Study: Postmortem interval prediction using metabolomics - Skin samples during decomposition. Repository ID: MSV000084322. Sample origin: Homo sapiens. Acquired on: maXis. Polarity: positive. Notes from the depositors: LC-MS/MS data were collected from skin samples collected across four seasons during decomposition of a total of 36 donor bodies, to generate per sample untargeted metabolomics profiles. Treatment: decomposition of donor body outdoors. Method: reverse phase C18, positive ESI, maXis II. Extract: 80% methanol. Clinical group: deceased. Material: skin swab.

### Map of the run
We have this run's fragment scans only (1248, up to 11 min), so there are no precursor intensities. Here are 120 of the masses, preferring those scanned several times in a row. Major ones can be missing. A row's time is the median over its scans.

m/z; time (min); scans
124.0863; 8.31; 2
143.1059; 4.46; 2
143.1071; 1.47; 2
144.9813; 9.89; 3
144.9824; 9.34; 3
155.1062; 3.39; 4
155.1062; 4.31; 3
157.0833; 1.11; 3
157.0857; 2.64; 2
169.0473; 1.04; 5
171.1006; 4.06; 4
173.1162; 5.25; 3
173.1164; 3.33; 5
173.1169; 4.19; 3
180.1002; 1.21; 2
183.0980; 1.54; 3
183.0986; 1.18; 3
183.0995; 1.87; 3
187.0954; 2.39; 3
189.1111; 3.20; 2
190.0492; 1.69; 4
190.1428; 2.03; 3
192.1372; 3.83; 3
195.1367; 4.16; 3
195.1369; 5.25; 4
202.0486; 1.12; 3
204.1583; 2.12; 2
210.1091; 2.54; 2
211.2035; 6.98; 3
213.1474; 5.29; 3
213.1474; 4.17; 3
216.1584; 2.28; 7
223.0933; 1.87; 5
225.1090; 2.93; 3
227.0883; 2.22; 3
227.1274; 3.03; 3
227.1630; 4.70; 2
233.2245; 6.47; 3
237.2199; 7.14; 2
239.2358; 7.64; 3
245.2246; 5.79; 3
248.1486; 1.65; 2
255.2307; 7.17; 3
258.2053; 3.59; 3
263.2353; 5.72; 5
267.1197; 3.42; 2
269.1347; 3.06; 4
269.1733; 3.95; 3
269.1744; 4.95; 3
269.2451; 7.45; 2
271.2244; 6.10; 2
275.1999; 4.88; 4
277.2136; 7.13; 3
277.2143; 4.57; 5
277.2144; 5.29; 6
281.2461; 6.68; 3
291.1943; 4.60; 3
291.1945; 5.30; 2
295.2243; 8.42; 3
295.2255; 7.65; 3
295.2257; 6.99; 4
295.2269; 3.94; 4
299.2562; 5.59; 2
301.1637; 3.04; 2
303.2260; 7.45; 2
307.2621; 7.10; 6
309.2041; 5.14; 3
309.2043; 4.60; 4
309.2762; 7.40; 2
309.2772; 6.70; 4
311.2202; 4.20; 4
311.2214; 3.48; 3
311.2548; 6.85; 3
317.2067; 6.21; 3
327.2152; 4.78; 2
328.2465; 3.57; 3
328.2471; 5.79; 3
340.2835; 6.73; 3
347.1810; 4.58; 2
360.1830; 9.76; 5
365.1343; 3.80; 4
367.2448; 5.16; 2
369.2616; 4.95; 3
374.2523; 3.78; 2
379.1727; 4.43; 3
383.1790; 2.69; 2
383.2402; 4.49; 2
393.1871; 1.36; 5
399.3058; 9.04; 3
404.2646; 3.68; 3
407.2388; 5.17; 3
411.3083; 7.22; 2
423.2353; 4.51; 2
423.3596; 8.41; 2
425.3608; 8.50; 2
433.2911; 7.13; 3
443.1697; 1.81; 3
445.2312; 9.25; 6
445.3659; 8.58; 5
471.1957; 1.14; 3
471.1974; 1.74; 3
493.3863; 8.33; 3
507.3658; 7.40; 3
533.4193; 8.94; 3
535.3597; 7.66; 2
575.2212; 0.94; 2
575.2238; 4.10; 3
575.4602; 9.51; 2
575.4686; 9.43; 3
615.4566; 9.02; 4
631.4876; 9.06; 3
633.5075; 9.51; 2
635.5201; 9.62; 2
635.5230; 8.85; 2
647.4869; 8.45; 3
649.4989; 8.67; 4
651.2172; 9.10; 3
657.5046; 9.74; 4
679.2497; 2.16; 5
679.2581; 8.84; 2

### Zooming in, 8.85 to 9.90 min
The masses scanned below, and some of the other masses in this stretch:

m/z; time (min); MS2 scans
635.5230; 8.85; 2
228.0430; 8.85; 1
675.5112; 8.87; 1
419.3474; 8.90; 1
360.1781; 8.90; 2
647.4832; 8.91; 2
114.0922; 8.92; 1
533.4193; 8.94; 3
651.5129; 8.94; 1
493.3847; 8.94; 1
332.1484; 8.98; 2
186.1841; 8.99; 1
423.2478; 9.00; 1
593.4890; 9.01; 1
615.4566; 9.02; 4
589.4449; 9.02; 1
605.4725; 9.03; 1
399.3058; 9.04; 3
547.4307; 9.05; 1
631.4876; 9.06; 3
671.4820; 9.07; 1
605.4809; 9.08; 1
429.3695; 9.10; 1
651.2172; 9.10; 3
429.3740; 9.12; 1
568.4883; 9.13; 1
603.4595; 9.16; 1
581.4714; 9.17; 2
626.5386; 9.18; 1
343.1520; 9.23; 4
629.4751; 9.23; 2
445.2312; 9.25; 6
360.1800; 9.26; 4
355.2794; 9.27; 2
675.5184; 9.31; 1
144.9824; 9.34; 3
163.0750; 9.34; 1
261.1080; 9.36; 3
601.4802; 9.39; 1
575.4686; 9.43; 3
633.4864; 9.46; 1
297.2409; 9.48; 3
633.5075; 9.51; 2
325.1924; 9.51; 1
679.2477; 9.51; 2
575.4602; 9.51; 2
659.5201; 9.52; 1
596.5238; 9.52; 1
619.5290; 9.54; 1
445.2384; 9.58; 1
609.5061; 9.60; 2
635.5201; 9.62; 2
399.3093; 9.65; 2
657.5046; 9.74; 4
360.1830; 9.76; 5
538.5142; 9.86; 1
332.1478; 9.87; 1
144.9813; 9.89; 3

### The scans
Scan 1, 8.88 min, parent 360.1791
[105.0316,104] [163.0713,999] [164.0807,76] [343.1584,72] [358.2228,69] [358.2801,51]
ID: The ion is C20H26NO5+. A better scan would help confirm this. Some main peaks are unassigned, so the spectrum may be mixed.

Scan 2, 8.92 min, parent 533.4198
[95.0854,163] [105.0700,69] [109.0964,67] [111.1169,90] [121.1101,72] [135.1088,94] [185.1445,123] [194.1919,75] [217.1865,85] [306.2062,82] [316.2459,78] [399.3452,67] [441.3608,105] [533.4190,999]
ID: By mass alone: 111.1169 C8H15+.

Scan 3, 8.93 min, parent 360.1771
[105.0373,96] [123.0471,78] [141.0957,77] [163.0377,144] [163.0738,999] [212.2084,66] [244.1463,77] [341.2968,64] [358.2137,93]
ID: Tentatively Di(propylene glycol) dibenzoate, CC(COCC(C)OC(=O)c1ccccc1)OC(=O)c1ccccc1 or a related isomer (C20H22O5, [M+NH4]+). Confidence 0.54.
Chance of each structure for C20H22O5 [M+NH4]+: Di(propylene glycol) dibenzoate, CC(COCC(C)OC(=O)c1ccccc1)OC(=O)c1ccccc1 (0.27); other (0.73)
Peak assignments: 163.0377: C9H7O3+; 163.0738: C10H11O2+

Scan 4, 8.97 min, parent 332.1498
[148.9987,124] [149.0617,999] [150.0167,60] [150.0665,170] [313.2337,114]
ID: The ion is C18H22NO5+. A better scan would help confirm this. Some main peaks are unassigned, so the spectrum may be mixed.

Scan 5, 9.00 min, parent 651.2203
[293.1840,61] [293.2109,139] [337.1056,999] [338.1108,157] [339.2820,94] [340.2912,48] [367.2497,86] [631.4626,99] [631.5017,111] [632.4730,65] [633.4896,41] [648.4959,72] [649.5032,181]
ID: The ion is C36H36NaO10+. A better scan would help confirm this. Confidence 0.95.

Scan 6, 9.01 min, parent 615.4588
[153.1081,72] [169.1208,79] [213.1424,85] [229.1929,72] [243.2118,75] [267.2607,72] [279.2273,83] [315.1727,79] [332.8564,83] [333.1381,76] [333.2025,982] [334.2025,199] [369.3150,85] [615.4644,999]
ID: Ion formula probably C36H64NaO6+. Confidence 0.54.
Peak assignments: 243.2118: C18H27+; 279.2273: C16H32NaO2+; 615.4644: precursor

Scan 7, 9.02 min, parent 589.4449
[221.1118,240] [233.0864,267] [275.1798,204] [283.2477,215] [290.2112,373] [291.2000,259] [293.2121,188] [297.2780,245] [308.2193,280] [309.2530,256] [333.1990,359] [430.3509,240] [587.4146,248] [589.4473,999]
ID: Ion formula probably C36H61O6+. The call may need more than this one scan. Some main peaks are unassigned, so the spectrum may be mixed.

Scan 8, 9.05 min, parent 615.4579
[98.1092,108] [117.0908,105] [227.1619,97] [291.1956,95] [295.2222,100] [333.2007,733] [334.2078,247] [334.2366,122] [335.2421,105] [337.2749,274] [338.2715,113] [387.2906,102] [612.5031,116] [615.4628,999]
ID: Ion formula probably C36H64NaO6+. Confidence 0.57.
Peak assignments: 117.0908: C6H13O2+; 295.2222: C16H32NaO3+; 333.2007: C18H30NaO4+; 335.2421: C17H35O6+; 615.4628: precursor

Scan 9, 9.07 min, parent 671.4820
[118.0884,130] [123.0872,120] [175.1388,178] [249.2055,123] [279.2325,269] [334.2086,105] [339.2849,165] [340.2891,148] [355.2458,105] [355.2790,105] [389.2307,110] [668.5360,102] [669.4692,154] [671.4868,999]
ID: No confident match or formula.

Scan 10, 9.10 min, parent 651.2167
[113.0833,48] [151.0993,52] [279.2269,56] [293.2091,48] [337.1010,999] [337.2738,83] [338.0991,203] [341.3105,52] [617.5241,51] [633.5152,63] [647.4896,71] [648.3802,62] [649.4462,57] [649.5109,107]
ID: The ion is C36H36NaO10+. A better scan would help confirm this. Confidence 0.96.

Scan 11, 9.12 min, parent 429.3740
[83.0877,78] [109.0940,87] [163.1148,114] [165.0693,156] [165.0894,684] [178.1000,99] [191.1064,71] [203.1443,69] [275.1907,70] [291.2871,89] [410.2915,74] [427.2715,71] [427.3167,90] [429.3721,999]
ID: Ion formula probably C29H49O2+. A better scan would help confirm this. Confidence 0.89.
Peak assignments: 165.0894: C10H13O2+; 191.1064: C12H15O2+; 203.1443: C14H19O+; 429.3721: precursor

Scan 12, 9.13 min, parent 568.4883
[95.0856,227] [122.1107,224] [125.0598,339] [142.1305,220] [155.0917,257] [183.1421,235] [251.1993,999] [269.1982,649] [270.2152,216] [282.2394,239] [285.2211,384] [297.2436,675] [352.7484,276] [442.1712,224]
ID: Ion formula probably C34H66NO5+. A better scan would help confirm this.

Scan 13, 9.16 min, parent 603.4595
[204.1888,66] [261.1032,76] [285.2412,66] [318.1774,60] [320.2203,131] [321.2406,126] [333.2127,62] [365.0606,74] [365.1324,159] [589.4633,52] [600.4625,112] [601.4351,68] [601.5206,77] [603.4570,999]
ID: Ion formula probably C35H64NaO6+. This ion alone may not settle the call.

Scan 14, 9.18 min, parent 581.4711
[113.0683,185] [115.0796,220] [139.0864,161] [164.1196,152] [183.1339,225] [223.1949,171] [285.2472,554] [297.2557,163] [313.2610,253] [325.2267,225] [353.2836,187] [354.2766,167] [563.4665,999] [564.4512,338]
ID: Ion formula probably C35H65O6+. A better scan would help confirm this. Some main peaks are unassigned, so the spectrum may be mixed.

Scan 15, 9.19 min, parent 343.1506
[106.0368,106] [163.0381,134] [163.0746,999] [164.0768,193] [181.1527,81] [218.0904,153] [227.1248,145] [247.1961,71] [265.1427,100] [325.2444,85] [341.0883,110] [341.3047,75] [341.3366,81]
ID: Tentatively Di(propylene glycol) dibenzoate, CC(COCC(C)OC(=O)c1ccccc1)OC(=O)c1ccccc1 or a related isomer (C20H22O5, [M+H]+). A better scan would help confirm this. Confidence 0.62.
Chance of each structure for C20H22O5 [M+H]+: Di(propylene glycol) dibenzoate, CC(COCC(C)OC(=O)c1ccccc1)OC(=O)c1ccccc1 (0.38); 2-(2-benzoyloxypropoxy)propyl benzoate, CC(COC(=O)c1ccccc1)OCC(C)OC(=O)c1ccccc1 (0.19); 3-(3-benzoyloxypropoxy)propyl benzoate, O=C(OCCCOCCCOC(=O)c1ccccc1)c1ccccc1 (0.08); 3-(2-benzoyloxypropoxy)propyl benzoate, CC(COCCCOC(=O)c1ccccc1)OC(=O)c1ccccc1 (0.03); other (0.32)
Peak assignments: 163.0381: C9H7O3+; 163.0746: C10H11O2+

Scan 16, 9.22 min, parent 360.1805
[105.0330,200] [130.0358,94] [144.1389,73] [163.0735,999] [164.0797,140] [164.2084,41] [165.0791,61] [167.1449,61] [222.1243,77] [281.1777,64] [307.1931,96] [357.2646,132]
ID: The ion is C20H26NO5+. A better scan would help confirm this. Some main peaks are unassigned, so the spectrum may be mixed.

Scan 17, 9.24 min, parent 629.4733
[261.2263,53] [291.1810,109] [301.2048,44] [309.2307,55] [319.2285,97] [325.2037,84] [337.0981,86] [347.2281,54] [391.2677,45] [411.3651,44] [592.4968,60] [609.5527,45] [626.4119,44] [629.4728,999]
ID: Ion formula probably C37H66NaO6+. This ion alone may not settle the call.

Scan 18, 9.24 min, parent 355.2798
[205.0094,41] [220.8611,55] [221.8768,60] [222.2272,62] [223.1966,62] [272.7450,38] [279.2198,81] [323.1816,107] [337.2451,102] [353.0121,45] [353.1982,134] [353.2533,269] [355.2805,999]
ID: Ion formula probably C21H39O4+. A better scan would help confirm this.

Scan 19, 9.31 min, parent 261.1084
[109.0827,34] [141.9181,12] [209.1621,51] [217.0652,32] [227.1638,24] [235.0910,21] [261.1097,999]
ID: Ion formula probably C13H18NaO4+. This ion alone may not settle the call.

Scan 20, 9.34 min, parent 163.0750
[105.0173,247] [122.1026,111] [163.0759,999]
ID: Ion formula probably C10H11O2+. Possibly formed in the source.

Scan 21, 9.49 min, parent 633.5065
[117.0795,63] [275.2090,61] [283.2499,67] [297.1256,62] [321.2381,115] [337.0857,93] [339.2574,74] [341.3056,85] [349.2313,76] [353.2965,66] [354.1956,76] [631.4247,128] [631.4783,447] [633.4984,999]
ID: Ion formula probably C34H69N2O8+. A better scan would help confirm this.

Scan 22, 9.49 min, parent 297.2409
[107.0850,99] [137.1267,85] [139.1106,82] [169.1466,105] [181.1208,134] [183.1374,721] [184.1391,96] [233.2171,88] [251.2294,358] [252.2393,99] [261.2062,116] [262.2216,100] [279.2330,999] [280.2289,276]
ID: Ion formula probably C18H33O3+. Confidence 0.85.
Peak assignments: 107.0850: C8H11+; 139.1106: C9H15O+; 181.1208: C11H17O2+; 183.1374: C11H19O2+; 279.2330: C18H31O2+ loss of H2O

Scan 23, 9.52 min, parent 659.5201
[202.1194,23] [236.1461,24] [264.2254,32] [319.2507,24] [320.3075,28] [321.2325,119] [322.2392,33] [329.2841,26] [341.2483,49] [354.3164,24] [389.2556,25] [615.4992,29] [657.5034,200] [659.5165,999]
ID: The ion is C39H72NaO6+. A better scan would help confirm this.

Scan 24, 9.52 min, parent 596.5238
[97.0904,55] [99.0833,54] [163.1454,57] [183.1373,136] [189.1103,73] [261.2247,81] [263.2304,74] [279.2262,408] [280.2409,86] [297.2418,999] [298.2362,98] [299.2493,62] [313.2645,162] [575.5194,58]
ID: Ion formula probably C36H70NO5+.
Peak assignments: 183.1373: C11H19O2+; 189.1103: C9H17O4+; 297.2418: C18H33O3+; 298.2362: C17H32NO3+

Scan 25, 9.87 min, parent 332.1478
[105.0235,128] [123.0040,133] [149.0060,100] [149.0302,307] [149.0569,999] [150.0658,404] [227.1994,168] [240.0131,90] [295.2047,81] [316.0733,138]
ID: The ion is C18H22NO5+. A better scan would help confirm this. Some main peaks are unassigned, so the spectrum may be mixed.

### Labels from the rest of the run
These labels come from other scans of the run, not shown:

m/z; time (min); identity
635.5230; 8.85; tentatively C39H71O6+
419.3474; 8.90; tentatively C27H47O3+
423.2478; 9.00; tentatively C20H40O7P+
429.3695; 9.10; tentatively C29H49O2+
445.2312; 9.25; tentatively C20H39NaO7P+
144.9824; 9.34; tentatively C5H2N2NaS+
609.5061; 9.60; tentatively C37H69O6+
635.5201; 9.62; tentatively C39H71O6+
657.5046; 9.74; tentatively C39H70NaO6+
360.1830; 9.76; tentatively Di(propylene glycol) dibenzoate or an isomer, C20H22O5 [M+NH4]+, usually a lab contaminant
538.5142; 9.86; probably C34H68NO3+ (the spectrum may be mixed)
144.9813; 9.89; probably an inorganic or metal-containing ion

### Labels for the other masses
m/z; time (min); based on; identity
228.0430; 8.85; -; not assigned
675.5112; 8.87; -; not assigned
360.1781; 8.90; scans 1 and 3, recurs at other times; tentatively Di(propylene glycol) dibenzoate or an isomer, C20H22O5 [M+NH4]+, usually a lab contaminant (perhaps background, or a peak's tail)
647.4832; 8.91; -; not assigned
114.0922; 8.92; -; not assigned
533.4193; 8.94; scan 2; not assigned
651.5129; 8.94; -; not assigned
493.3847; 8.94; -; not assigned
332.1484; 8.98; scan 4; probably C18H22NO5+ (the spectrum may be mixed)
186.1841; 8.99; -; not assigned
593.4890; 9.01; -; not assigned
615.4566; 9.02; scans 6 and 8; tentatively C36H64NaO6+
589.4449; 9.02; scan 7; tentatively C36H61O6+ (the spectrum may be mixed)
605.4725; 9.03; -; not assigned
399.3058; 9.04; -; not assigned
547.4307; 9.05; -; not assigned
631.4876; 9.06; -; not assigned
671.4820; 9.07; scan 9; not assigned
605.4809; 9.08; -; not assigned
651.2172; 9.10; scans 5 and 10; probably C36H36NaO10+
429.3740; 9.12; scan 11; tentatively C29H49O2+
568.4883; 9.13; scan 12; tentatively C34H66NO5+
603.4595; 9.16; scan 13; tentatively C35H64NaO6+
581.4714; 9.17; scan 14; tentatively C35H65O6+ (the spectrum may be mixed)
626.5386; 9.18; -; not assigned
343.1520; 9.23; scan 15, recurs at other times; tentatively Di(propylene glycol) dibenzoate or an isomer, C20H22O5 [M+H]+, usually a lab contaminant (perhaps background, or a peak's tail)
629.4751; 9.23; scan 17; tentatively C37H66NaO6+
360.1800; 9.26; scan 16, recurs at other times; probably C20H26NO5+ (the spectrum may be mixed) (perhaps background, or a peak's tail)
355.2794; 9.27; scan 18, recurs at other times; tentatively C21H39O4+ (perhaps background, or a peak's tail)
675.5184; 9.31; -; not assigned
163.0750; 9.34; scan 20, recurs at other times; tentatively C10H11O2+ (perhaps background, or a peak's tail)
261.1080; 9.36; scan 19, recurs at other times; tentatively C13H18NaO4+ (perhaps background, or a peak's tail)
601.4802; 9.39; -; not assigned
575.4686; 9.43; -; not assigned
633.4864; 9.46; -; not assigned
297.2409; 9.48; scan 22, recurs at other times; tentatively C18H33O3+ (perhaps background, or a peak's tail)
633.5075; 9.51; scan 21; tentatively C34H69N2O8+
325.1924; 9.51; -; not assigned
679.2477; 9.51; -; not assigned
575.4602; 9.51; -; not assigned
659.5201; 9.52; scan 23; probably C39H72NaO6+
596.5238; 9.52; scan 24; tentatively C36H70NO5+
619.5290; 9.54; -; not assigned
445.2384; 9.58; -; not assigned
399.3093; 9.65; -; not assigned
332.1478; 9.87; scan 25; probably C18H22NO5+ (the spectrum may be mixed)